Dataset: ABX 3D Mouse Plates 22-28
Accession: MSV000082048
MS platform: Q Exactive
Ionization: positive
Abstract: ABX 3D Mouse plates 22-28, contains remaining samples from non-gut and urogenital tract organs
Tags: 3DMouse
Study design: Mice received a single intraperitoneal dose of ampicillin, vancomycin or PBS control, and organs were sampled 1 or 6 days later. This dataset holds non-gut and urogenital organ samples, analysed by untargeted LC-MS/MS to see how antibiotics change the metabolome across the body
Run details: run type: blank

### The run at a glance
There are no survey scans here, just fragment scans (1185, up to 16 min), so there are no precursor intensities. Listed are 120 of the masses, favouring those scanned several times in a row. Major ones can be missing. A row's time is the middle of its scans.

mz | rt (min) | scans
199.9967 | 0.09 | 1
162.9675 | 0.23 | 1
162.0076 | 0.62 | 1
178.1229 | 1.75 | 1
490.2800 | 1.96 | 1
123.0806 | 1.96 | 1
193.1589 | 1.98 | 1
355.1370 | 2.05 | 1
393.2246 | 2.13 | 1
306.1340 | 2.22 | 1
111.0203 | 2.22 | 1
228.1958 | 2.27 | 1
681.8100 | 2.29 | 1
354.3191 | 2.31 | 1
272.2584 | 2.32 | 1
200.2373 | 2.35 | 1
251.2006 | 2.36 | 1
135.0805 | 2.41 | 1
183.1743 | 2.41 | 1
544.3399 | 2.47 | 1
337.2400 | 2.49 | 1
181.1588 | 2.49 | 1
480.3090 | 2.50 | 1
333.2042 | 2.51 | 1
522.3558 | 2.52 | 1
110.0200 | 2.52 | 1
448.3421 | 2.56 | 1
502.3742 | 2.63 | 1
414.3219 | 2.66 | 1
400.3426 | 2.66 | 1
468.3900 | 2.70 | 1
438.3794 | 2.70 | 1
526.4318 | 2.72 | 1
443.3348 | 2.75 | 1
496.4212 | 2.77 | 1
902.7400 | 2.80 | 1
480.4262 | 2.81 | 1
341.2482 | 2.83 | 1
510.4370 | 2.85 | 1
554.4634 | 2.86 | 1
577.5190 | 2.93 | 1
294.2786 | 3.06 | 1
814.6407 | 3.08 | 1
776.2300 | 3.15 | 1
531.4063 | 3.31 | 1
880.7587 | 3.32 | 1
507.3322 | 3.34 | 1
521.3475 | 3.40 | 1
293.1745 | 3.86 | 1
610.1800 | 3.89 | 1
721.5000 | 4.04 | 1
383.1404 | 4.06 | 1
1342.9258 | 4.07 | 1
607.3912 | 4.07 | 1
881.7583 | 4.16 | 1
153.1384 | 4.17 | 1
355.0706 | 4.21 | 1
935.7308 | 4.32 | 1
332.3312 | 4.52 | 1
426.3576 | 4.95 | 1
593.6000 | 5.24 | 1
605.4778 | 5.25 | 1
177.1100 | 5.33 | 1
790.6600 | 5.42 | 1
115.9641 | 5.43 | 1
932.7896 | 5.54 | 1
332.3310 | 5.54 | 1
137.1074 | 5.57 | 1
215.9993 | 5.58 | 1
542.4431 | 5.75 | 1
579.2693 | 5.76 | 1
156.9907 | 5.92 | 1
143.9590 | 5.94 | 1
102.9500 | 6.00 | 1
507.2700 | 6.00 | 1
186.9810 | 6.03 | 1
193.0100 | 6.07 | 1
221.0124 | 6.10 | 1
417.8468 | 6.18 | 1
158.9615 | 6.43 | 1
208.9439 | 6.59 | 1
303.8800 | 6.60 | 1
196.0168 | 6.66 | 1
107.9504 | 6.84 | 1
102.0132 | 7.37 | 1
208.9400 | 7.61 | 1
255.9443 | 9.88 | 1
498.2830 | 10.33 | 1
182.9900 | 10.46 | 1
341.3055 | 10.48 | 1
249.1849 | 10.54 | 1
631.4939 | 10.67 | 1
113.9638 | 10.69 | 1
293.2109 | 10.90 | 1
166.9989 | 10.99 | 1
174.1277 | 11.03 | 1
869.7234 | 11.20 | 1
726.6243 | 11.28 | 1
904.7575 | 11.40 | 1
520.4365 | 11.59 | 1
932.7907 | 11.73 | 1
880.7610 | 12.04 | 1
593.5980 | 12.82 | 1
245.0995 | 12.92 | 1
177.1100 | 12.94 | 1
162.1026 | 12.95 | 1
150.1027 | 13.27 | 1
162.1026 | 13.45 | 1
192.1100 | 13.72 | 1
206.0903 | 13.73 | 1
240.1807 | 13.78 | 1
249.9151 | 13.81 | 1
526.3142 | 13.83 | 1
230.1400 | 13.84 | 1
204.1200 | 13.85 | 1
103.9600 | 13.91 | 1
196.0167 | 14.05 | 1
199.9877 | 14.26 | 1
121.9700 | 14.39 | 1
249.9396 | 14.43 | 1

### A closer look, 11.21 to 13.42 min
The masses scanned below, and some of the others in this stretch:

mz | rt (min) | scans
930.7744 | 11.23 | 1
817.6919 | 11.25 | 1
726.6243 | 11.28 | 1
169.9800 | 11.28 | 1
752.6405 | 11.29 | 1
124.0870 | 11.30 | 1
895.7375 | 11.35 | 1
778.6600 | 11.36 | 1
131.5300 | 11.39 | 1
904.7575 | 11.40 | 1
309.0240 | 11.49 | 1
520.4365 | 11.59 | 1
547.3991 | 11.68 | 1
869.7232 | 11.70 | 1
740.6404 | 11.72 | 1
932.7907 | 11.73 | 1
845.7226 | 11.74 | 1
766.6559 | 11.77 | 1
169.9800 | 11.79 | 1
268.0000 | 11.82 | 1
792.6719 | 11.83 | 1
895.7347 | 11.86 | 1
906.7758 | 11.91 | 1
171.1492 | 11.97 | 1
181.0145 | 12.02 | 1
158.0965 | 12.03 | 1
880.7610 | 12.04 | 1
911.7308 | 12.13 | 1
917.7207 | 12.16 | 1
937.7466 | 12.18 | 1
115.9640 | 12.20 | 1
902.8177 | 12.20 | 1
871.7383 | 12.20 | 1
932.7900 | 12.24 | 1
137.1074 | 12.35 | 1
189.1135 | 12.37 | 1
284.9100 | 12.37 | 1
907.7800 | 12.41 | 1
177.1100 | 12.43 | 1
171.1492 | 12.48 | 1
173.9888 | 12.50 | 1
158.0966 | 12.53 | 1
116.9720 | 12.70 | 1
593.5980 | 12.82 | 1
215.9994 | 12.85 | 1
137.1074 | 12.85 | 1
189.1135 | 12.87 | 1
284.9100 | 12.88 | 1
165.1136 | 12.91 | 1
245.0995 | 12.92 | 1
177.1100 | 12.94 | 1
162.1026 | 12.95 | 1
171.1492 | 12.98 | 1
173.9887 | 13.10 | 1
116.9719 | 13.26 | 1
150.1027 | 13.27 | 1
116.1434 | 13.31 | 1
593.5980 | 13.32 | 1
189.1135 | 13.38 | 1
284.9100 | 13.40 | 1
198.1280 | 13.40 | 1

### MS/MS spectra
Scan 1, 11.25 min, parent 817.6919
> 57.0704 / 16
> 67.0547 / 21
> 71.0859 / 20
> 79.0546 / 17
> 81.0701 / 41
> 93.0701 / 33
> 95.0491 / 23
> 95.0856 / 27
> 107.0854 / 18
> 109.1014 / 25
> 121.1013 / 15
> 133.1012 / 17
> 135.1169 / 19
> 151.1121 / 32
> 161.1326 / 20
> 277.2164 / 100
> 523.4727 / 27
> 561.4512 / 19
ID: By mass alone: 161.1326 C12H17+, 151.1121 C10H15O+, 135.1169 C10H15+, 133.1012 C10H13+, 121.1013 C9H13+, 109.1014 C8H13+, 107.0854 C8H11+, 95.0856 C7H11+, 95.0491 C6H7O+, 93.0701 C7H9+, 81.0701 C6H9+, 79.0546 C6H7+, 71.0859 C5H11+, 67.0547 C5H7+, 57.0704 C4H9+.

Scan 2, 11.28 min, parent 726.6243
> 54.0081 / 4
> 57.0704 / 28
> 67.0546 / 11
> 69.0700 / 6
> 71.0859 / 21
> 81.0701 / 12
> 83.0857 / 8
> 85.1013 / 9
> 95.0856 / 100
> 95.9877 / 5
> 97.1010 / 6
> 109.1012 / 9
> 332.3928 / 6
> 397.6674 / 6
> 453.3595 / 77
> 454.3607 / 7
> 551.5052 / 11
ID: Tentative composition C43H84NO7+.
Annotated peaks:
551.5052: C35H67O4+ loss of C8H17NO3
453.3595: C27H49O5+
109.1012: C8H13+
97.1010: C7H13+
95.0856: C7H11+
85.1013: C6H13+
83.0857: C6H11+
81.0701: C6H9+
71.0859: C5H11+
69.0700: C5H9+
67.0546: C5H7+
57.0704: C4H9+

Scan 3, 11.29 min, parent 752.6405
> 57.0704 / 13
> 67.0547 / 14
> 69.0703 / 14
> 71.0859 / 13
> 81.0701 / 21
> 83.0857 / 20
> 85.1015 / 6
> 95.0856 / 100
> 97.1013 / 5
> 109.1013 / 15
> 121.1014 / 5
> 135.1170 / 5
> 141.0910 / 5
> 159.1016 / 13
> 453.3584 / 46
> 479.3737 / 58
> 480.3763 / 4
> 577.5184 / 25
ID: Tentative composition C45H86NO7+.
Annotated peaks:
577.5184: C37H69O4+ loss of C8H17NO3
479.3737: C29H51O5+
453.3584: C27H49O5+
159.1016: C8H15O3+
141.0910: C8H13O2+
135.1170: C10H15+
121.1014: C9H13+
109.1013: C8H13+
97.1013: C7H13+
95.0856: C7H11+
85.1015: C6H13+
83.0857: C6H11+
81.0701: C6H9+
71.0859: C5H11+
69.0703: C5H9+
67.0547: C5H7+
57.0704: C4H9+

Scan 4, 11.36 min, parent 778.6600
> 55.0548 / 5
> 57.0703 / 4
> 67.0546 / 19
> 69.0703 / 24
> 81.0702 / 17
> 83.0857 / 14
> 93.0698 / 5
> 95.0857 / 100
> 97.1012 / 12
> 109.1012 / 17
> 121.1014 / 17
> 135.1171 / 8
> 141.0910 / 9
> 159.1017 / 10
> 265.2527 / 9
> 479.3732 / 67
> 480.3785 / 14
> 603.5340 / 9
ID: Tentative composition C47H88NO7+.
Annotated peaks:
603.5340: C39H71O4+ loss of C8H17NO3
479.3732: C29H51O5+
265.2527: C18H33O+
159.1017: C8H15O3+
141.0910: C8H13O2+
135.1171: C10H15+
121.1014: C9H13+
109.1012: C8H13+
97.1012: C7H13+
95.0857: C7H11+
93.0698: C7H9+
83.0857: C6H11+
81.0702: C6H9+
69.0703: C5H9+
67.0546: C5H7+
57.0703: C4H9+
55.0548: C4H7+

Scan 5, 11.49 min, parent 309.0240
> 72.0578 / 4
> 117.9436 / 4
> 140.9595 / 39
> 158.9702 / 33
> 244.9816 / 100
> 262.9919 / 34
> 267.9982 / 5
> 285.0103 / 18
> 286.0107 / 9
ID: Reads as inorganic or metal-containing ion. Confidence 0.80.

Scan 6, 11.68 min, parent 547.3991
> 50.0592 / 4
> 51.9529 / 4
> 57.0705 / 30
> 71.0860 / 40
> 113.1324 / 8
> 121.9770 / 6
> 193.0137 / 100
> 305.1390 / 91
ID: Composition C33H55O6+; not identified further. Confidence 1.00.
Annotated peaks:
305.1390: C17H21O5+
193.0137: C9H5O5+
113.1324: C8H17+
71.0860: C5H11+
57.0705: C4H9+

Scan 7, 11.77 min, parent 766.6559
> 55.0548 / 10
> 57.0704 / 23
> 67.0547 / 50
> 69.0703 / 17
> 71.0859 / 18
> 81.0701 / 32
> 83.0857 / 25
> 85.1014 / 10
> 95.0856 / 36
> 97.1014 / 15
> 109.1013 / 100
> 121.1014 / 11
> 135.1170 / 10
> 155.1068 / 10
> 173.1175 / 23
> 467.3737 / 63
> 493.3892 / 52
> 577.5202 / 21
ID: Tentative composition C46H88NO7+.
Annotated peaks:
577.5202: C37H69O4+ loss of C9H19NO3
493.3892: C30H53O5+
467.3737: C28H51O5+
173.1175: C9H17O3+
155.1068: C9H15O2+
135.1170: C10H15+
121.1014: C9H13+
109.1013: C8H13+
97.1014: C7H13+
95.0856: C7H11+
85.1014: C6H13+
83.0857: C6H11+
81.0701: C6H9+
71.0859: C5H11+
69.0703: C5H9+
67.0547: C5H7+
57.0704: C4H9+
55.0548: C4H7+

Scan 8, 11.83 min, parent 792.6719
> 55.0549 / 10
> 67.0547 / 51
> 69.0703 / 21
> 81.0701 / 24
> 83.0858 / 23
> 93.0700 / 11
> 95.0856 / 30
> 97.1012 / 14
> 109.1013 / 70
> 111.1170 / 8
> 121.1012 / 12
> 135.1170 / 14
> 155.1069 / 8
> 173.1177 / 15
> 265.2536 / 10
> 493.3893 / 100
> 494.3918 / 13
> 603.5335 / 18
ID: Tentative composition C48H90NO7+.
Annotated peaks:
603.5335: C39H71O4+ loss of C9H19NO3
493.3893: C30H53O5+
265.2536: C18H33O+
173.1177: C9H17O3+
155.1069: C9H15O2+
135.1170: C10H15+
121.1012: C9H13+
111.1170: C8H15+
109.1013: C8H13+
97.1012: C7H13+
95.0856: C7H11+
93.0700: C7H9+
83.0858: C6H11+
81.0701: C6H9+
69.0703: C5H9+
67.0547: C5H7+
55.0549: C4H7+

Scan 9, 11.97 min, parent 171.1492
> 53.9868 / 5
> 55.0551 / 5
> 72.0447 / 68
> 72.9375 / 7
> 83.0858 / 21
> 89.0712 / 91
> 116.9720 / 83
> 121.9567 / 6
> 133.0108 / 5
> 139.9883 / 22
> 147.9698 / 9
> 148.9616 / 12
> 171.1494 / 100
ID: Ion C9H19N2O+, likely [M+H]+ of C9H18N2O; structure open. Confidence 0.95.
Annotated peaks:
171.1494: C9H19N2O+ precursor
89.0712: C3H9N2O+ loss of C6H10
83.0858: C6H11+ loss of C3H8N2O
72.0447: C3H6NO+ loss of C6H13N
55.0551: C4H7+ loss of C5H12N2O
Structure candidates for C9H18N2O [M+H]+, most likely first:
3-Cyclohexyl-1,1-dimethylurea, CN(C)C(=O)NC1CCCCC1, p=28%
something else, p=72%

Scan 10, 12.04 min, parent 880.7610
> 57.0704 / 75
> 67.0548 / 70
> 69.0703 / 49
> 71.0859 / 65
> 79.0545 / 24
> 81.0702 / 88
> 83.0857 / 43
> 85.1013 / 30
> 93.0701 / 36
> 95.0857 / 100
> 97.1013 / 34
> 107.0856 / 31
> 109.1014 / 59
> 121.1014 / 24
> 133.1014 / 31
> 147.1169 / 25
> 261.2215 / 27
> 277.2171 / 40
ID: Tentative composition C53H102NO8+.
Annotated peaks:
277.2171: C18H29O2+
261.2215: C18H29O+
147.1169: C11H15+
133.1014: C10H13+
121.1014: C9H13+
109.1014: C8H13+
107.0856: C8H11+
97.1013: C7H13+
95.0857: C7H11+
93.0701: C7H9+
85.1013: C6H13+
83.0857: C6H11+
81.0702: C6H9+
79.0545: C6H7+
71.0859: C5H11+
69.0703: C5H9+
67.0548: C5H7+
57.0704: C4H9+

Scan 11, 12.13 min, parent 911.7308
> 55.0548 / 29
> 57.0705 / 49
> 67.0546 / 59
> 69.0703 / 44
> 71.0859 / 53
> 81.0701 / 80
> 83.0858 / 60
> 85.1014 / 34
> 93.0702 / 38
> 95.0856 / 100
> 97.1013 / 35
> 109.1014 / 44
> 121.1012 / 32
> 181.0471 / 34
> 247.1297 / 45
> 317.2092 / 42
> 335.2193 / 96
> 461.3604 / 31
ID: Tentative composition C55H100NaO8+. Another ion of the same compound would help confirm this. Confidence 0.62.
Annotated peaks:
461.3604: C27H50NaO4+
335.2193: C18H32NaO4+
317.2092: C18H30NaO3+
181.0471: C7H10NaO4+
121.1012: C9H13+
109.1014: C8H13+
97.1013: C7H13+
95.0856: C7H11+
93.0702: C7H9+
85.1014: C6H13+
83.0858: C6H11+
81.0701: C6H9+
71.0859: C5H11+
69.0703: C5H9+
67.0546: C5H7+
57.0705: C4H9+
55.0548: C4H7+

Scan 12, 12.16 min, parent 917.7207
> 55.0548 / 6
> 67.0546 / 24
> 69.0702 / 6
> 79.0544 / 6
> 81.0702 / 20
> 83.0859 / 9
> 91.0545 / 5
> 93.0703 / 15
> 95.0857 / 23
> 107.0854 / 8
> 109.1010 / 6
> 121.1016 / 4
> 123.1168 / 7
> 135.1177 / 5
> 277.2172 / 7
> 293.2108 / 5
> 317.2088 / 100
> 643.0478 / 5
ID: Ion C57H98NaO7+, likely [M+Na]+ of C57H98O7; structure open. Confidence 0.87.
Annotated peaks:
317.2088: C18H30NaO3+
293.2108: C18H29O3+
277.2172: C18H29O2+
135.1177: C10H15+
123.1168: C9H15+
121.1016: C9H13+
109.1010: C8H13+
107.0854: C8H11+
95.0857: C7H11+
93.0703: C7H9+
91.0545: C7H7+
83.0859: C6H11+
81.0702: C6H9+
79.0544: C6H7+
69.0702: C5H9+
67.0546: C5H7+
55.0548: C4H7+

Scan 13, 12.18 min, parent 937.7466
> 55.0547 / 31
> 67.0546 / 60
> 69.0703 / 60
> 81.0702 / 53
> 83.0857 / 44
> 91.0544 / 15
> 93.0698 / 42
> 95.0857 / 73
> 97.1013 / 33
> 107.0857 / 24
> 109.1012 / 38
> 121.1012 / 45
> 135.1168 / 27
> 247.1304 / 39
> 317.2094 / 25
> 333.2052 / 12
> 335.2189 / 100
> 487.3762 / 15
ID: Tentative composition C57H102NaO8+.
Annotated peaks:
487.3762: C29H52NaO4+
335.2189: C18H32NaO4+
317.2094: C18H30NaO3+
247.1304: C13H20NaO3+
135.1168: C10H15+
121.1012: C9H13+
109.1012: C8H13+
107.0857: C8H11+
97.1013: C7H13+
95.0857: C7H11+
93.0698: C7H9+
91.0544: C7H7+
83.0857: C6H11+
81.0702: C6H9+
69.0703: C5H9+
67.0546: C5H7+
55.0547: C4H7+

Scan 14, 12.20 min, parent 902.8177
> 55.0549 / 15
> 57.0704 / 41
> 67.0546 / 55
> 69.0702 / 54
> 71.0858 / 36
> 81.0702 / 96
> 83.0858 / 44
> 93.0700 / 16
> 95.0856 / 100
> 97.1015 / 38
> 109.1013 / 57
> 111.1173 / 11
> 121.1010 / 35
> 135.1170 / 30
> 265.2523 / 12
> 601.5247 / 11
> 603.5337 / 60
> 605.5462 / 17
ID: triacylglycerol; TG 54:3; C57H104O6; [M+NH4]+.
Annotated peaks:
603.5337: C39H71O4+
265.2523: C18H33O+
135.1170: C10H15+
121.1010: C9H13+
111.1173: C8H15+
109.1013: C8H13+
97.1015: C7H13+
95.0856: C7H11+
93.0700: C7H9+
83.0858: C6H11+
81.0702: C6H9+
71.0858: C5H11+
69.0702: C5H9+
67.0546: C5H7+
57.0704: C4H9+
55.0549: C4H7+

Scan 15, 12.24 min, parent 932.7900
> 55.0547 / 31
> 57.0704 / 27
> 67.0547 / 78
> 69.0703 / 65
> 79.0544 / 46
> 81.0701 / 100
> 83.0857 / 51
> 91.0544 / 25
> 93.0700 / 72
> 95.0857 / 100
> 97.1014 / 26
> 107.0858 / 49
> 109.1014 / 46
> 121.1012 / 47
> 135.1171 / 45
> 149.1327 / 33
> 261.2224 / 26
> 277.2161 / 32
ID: Tentative composition C57H106NO8+.
Annotated peaks:
277.2161: C18H29O2+
261.2224: C18H29O+
149.1327: C11H17+
135.1171: C10H15+
121.1012: C9H13+
109.1014: C8H13+
107.0858: C8H11+
97.1014: C7H13+
95.0857: C7H11+
93.0700: C7H9+
91.0544: C7H7+
83.0857: C6H11+
81.0701: C6H9+
79.0544: C6H7+
69.0703: C5H9+
67.0547: C5H7+
57.0704: C4H9+
55.0547: C4H7+

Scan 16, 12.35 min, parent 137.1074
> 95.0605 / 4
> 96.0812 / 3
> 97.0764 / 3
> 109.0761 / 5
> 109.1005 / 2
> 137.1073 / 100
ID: Composition C8H13N2+; not identified further. Confidence 0.99.
Annotated peaks:
137.1073: C8H13N2+ precursor
109.0761: C6H9N2+ loss of C2H4
97.0764: C5H9N2+ loss of C3H4
96.0812: C6H10N+ loss of C2H3N
95.0605: C5H7N2+ loss of C3H6

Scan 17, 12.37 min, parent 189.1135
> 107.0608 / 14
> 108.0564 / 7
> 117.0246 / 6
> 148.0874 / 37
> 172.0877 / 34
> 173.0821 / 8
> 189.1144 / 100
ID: Composition C10H13N4+; not identified further. Confidence 1.00.
Annotated peaks:
189.1144: C10H13N4+ precursor
173.0821: C9H9N4+ loss of CH4
172.0877: C10H10N3+ loss of NH3
148.0874: C8H10N3+ loss of C2H3N
108.0564: C5H6N3+ loss of C5H7N
107.0608: C6H7N2+ loss of C4H6N2

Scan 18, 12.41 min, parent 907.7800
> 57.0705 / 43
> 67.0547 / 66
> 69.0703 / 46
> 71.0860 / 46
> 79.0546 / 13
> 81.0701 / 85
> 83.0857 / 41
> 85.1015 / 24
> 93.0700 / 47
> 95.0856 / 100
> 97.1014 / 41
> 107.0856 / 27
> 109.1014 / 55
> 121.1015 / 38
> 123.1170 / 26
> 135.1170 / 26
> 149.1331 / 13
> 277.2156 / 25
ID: By mass alone: 149.1331 C11H17+, 135.1170 C10H15+, 123.1170 C9H15+, 121.1015 C9H13+, 109.1014 C8H13+, 107.0856 C8H11+, 97.1014 C7H13+, 95.0856 C7H11+, 93.0700 C7H9+, 85.1015 C6H13+, 83.0857 C6H11+, 81.0701 C6H9+, 79.0546 C6H7+, 71.0860 C5H11+, 69.0703 C5H9+, 67.0547 C5H7+, 57.0705 C4H9+.

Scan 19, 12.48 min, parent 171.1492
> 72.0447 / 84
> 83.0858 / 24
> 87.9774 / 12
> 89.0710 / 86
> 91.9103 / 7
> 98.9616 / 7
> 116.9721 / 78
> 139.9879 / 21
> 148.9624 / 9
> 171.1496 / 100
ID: Ion C9H19N2O+, likely [M+H]+ of C9H18N2O; structure open. Confidence 0.94.
Annotated peaks:
171.1496: C9H19N2O+ precursor
89.0710: C3H9N2O+ loss of C6H10
83.0858: C6H11+ loss of C3H8N2O
72.0447: C3H6NO+ loss of C6H13N
Structure candidates for C9H18N2O [M+H]+, most likely first:
3-Cyclohexyl-1,1-dimethylurea, CN(C)C(=O)NC1CCCCC1, p=28%
something else, p=72%

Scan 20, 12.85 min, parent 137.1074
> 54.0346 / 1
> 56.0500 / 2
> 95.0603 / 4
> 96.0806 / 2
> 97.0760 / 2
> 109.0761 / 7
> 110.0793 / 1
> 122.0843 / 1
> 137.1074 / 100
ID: Composition C8H13N2+; not identified further. Confidence 1.00.
Annotated peaks:
137.1074: C8H13N2+ precursor
122.0843: C7H10N2+•
109.0761: C6H9N2+ loss of C2H4
97.0760: C5H9N2+ loss of C3H4
96.0806: C6H10N+ loss of C2H3N
95.0603: C5H7N2+ loss of C3H6
56.0500: C3H6N+ loss of C5H7N
54.0346: C3H4N+ loss of C5H9N
Structure candidates for C8H12N2 [M+H]+, most likely first:
2-Isopropyl-5-methylpyrazine, Cc1cnc(C(C)C)cn1, p=17%
2-ethyl-3,5-dimethylpyrazine, CCc1ncc(C)nc1C, p=8%
2,3,5,6-Tetramethylpyrazine, Cc1nc(C)c(C)nc1C, p=6%
3-Ethyl-2,5-dimethylpyrazine, CCc1nc(C)cnc1C, p=4%
something else, p=65%

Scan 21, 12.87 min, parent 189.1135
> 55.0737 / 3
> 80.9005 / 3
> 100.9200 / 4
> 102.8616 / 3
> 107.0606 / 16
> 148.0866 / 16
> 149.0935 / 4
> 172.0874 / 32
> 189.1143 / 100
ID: Composition C10H13N4+; not identified further. Confidence 1.00.
Annotated peaks:
189.1143: C10H13N4+ precursor
172.0874: C10H10N3+ loss of NH3
148.0866: C8H10N3+ loss of C2H3N
107.0606: C6H7N2+ loss of C4H6N2

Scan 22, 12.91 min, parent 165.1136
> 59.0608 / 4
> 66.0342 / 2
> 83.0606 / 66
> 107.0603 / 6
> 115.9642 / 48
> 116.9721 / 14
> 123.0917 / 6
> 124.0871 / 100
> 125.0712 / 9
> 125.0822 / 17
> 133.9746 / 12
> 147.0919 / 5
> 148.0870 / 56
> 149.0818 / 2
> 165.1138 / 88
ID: Composition C8H13N4+; not identified further. Confidence 1.00.
Annotated peaks:
165.1138: C8H13N4+ precursor
148.0870: C8H10N3+ loss of NH3
125.0822: C5H9N4+ loss of C3H4
124.0871: C6H10N3+ loss of C2H3N
123.0917: C7H11N2+ loss of CH2N2
107.0603: C6H7N2+ loss of C2H6N2
83.0606: C4H7N2+ loss of C4H6N2

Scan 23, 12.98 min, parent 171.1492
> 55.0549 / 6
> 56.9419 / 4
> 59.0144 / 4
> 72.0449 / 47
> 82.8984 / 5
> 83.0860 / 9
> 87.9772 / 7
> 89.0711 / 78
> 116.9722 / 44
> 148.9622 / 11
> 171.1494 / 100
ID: Ion C9H19N2O+, likely [M+H]+ of C9H18N2O; structure open. Confidence 0.95.
Annotated peaks:
171.1494: C9H19N2O+ precursor
89.0711: C3H9N2O+ loss of C6H10
83.0860: C6H11+ loss of C3H8N2O
72.0449: C3H6NO+ loss of C6H13N
55.0549: C4H7+ loss of C5H12N2O
Structure candidates for C9H18N2O [M+H]+, most likely first:
3-Cyclohexyl-1,1-dimethylurea, CN(C)C(=O)NC1CCCCC1, p=28%
something else, p=72%

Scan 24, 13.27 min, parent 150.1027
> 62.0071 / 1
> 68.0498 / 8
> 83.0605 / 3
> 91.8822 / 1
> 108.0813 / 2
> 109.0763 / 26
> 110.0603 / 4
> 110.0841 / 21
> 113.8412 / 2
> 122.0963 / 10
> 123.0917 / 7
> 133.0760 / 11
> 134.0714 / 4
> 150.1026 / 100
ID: Composition C8H12N3+; not identified further. Confidence 1.00.
Annotated peaks:
150.1026: C8H12N3+ precursor
134.0714: C7H8N3+ loss of CH4
133.0760: C8H9N2+ loss of NH3
123.0917: C7H11N2+ loss of HCN
109.0763: C6H9N2+ loss of C2H3N
108.0813: C7H10N+ loss of CH2N2
83.0605: C4H7N2+ loss of C4H5N
68.0498: C4H6N+ loss of C4H6N2

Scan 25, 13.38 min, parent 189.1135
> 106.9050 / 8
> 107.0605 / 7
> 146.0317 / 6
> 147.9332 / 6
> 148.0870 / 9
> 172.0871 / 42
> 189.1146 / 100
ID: Composition C10H13N4+; not identified further. Confidence 1.00.
Annotated peaks:
189.1146: C10H13N4+ precursor
172.0871: C10H10N3+ loss of NH3
148.0870: C8H10N3+ loss of C2H3N
107.0605: C6H7N2+ loss of C4H6N2

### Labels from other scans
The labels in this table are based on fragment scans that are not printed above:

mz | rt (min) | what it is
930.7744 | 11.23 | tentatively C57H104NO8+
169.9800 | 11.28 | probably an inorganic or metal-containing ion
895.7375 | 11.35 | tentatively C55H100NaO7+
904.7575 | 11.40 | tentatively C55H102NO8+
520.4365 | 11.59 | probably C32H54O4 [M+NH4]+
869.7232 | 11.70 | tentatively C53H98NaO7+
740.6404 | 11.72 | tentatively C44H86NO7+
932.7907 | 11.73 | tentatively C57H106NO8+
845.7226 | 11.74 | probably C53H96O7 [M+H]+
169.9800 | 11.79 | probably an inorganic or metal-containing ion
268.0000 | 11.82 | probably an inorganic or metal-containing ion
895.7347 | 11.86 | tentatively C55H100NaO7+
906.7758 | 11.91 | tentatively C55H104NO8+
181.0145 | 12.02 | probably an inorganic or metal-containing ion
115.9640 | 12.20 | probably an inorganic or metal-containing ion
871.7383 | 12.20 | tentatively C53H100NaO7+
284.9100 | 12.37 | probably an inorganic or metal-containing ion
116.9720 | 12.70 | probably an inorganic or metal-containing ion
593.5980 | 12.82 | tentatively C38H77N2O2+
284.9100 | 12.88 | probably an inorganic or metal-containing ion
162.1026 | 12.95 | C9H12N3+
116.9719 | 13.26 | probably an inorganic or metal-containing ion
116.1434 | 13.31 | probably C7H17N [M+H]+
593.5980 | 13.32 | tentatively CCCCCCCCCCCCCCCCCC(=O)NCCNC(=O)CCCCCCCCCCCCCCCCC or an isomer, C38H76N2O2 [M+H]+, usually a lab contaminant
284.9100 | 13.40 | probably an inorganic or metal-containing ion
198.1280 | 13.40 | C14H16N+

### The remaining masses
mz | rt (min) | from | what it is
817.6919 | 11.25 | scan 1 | unlabelled
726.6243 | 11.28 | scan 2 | tentatively C43H84NO7+
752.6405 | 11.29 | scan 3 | tentatively C45H86NO7+
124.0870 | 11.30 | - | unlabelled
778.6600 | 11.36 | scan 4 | tentatively C47H88NO7+
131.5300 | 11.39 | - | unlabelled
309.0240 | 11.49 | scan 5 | probably an inorganic or metal-containing ion
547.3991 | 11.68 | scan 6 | C33H55O6+
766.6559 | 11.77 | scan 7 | tentatively C46H88NO7+
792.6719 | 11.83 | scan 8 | tentatively C48H90NO7+
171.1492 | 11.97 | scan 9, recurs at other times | probably C9H18N2O [M+H]+ (perhaps background, or a peak's tail)
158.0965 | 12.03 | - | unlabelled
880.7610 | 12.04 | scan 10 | tentatively C53H102NO8+
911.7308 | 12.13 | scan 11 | tentatively C55H100NaO8+
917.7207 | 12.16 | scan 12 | probably C57H98O7 [M+Na]+
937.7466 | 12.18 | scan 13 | tentatively C57H102NaO8+
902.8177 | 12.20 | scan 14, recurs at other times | TG 54:3, C57H104O6 [M+NH4]+ (perhaps background, or a peak's tail)
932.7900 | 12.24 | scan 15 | tentatively C57H106NO8+
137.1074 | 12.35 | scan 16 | C8H13N2+
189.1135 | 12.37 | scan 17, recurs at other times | C10H13N4+ (perhaps background, or a peak's tail)
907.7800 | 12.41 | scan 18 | unlabelled
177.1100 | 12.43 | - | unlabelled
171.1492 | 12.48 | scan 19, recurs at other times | probably C9H18N2O [M+H]+ (perhaps background, or a peak's tail)
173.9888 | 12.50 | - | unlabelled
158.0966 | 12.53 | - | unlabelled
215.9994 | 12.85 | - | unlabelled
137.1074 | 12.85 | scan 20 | C8H13N2+
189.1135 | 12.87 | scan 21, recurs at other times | C10H13N4+ (perhaps background, or a peak's tail)
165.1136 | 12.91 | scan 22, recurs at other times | C8H13N4+ (perhaps background, or a peak's tail)
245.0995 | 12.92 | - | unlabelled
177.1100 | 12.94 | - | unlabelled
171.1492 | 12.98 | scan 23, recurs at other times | probably C9H18N2O [M+H]+ (perhaps background, or a peak's tail)
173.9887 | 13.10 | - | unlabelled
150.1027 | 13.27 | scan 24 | C8H12N3+
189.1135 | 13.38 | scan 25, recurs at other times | C10H13N4+ (perhaps background, or a peak's tail)